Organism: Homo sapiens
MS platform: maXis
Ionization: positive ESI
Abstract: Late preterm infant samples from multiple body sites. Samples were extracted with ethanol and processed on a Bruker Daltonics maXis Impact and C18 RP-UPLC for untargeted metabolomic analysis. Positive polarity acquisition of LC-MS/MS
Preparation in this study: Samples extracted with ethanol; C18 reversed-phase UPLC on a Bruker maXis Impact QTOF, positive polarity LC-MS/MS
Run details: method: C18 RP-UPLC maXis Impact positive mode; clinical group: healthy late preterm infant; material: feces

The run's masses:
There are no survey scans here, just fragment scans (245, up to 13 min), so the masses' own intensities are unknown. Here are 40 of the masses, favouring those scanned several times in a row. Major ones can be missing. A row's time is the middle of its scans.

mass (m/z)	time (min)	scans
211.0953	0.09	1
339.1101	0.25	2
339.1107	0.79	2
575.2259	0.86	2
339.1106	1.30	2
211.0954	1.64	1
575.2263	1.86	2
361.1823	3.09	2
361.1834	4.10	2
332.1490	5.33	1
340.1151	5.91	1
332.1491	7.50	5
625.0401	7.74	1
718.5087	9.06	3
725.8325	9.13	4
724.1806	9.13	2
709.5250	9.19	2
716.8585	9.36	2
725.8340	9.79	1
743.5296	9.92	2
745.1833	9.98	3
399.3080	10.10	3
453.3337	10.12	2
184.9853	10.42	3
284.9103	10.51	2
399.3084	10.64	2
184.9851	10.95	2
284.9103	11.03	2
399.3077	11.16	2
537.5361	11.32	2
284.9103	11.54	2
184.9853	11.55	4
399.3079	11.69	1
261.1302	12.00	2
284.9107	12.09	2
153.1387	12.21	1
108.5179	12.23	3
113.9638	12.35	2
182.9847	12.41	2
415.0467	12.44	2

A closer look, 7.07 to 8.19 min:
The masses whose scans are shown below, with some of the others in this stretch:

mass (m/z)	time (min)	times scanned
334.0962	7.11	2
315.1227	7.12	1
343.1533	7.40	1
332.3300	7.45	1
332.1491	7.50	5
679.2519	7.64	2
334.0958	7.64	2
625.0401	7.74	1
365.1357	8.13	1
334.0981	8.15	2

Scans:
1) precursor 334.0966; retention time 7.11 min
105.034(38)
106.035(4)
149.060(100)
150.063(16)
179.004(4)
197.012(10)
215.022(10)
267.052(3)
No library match. Formula: undetermined.

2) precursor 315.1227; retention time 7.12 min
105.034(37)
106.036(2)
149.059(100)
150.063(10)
[M+H]+ of C18H18O5; probably Diethylene glycol dibenzoate, O=C(OCCOCCOC(=O)c1ccccc1)c1ccccc1 or a near isomer.
Annotated peaks: 105.034: C7H5O+ | 149.059: C9H9O2+
Possible structures for C18H18O5 [M+H]+ (probability): Diethylene glycol dibenzoate, O=C(OCCOCCOC(=O)c1ccccc1)c1ccccc1: 42% | other: 58%

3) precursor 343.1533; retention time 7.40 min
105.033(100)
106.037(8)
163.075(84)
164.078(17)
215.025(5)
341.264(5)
Tentatively Di(propylene glycol) dibenzoate, CC(COCC(C)OC(=O)c1ccccc1)OC(=O)c1ccccc1 (C20H22O5, [M+H]+).
Annotated peaks: 105.033: C7H5O+ | 163.075: C10H11O2+
Possible structures for C20H22O5 [M+H]+ (probability): Di(propylene glycol) dibenzoate, CC(COCC(C)OC(=O)c1ccccc1)OC(=O)c1ccccc1: 61% | 2-(2-benzoyloxypropoxy)propyl benzoate, CC(COC(=O)c1ccccc1)OCC(C)OC(=O)c1ccccc1: 11% | 3-(3-benzoyloxypropoxy)propyl benzoate, O=C(OCCCOCCCOC(=O)c1ccccc1)c1ccccc1: 10% | 2-(1-benzoyloxypropan-2-yloxy)propyl benzoate, CC(COC(=O)c1ccccc1)OC(C)COC(=O)c1ccccc1: 9% | other: 9%

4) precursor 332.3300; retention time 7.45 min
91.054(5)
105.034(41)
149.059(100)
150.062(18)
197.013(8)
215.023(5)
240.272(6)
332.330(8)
Best ion formula, uncertain: C23H42N+. A better scan would help confirm this. Much of the strong signal is not assigned to this ion.

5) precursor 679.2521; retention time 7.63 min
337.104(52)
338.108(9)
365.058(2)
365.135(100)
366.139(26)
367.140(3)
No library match. Candidate ion formulas, none certain: C40H39O10+ 0.18.

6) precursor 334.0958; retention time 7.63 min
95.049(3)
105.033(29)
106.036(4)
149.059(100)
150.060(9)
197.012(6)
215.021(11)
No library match. Candidate ion formulas, none certain: C13H20NO7S+ 0.47; C15H17N3O4P+ 0.11.

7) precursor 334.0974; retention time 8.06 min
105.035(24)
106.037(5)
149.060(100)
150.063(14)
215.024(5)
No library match. Formula: undetermined.

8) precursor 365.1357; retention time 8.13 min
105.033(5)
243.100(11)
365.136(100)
Best ion formula, uncertain: C20H22NaO5+.
Possible structures for C20H22O5 [M+Na]+ (probability): Di(propylene glycol) dibenzoate, CC(COCC(C)OC(=O)c1ccccc1)OC(=O)c1ccccc1: 29% | 2-(2-benzoyloxypropoxy)propyl benzoate, CC(COC(=O)c1ccccc1)OCC(C)OC(=O)c1ccccc1: 9% | 3-(3-benzoyloxypropoxy)propyl benzoate, O=C(OCCCOCCCOC(=O)c1ccccc1)c1ccccc1: 6% | [2-(benzoyloxymethyl)-2-(hydroxymethyl)butyl] benzoate, CCC(CO)(COC(=O)c1ccccc1)COC(=O)c1ccccc1: 5% | other: 51%

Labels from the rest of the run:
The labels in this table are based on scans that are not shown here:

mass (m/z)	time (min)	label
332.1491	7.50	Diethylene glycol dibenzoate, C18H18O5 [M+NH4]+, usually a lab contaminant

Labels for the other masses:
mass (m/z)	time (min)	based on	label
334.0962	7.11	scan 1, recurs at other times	unlabelled (perhaps background, or a peak's tail)
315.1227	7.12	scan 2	likely Diethylene glycol dibenzoate or an isomer, C18H18O5 [M+H]+, usually a lab contaminant
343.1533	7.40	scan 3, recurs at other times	tentatively Di(propylene glycol) dibenzoate, C20H22O5 [M+H]+, usually a lab contaminant (perhaps background, or a peak's tail)
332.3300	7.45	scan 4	tentatively C23H42N+ (the spectrum may be mixed)
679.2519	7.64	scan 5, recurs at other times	unlabelled (perhaps background, or a peak's tail)
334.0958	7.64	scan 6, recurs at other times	unlabelled (perhaps background, or a peak's tail)
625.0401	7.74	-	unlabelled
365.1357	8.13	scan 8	tentatively C20H22NaO5+
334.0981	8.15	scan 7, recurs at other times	unlabelled (perhaps background, or a peak's tail)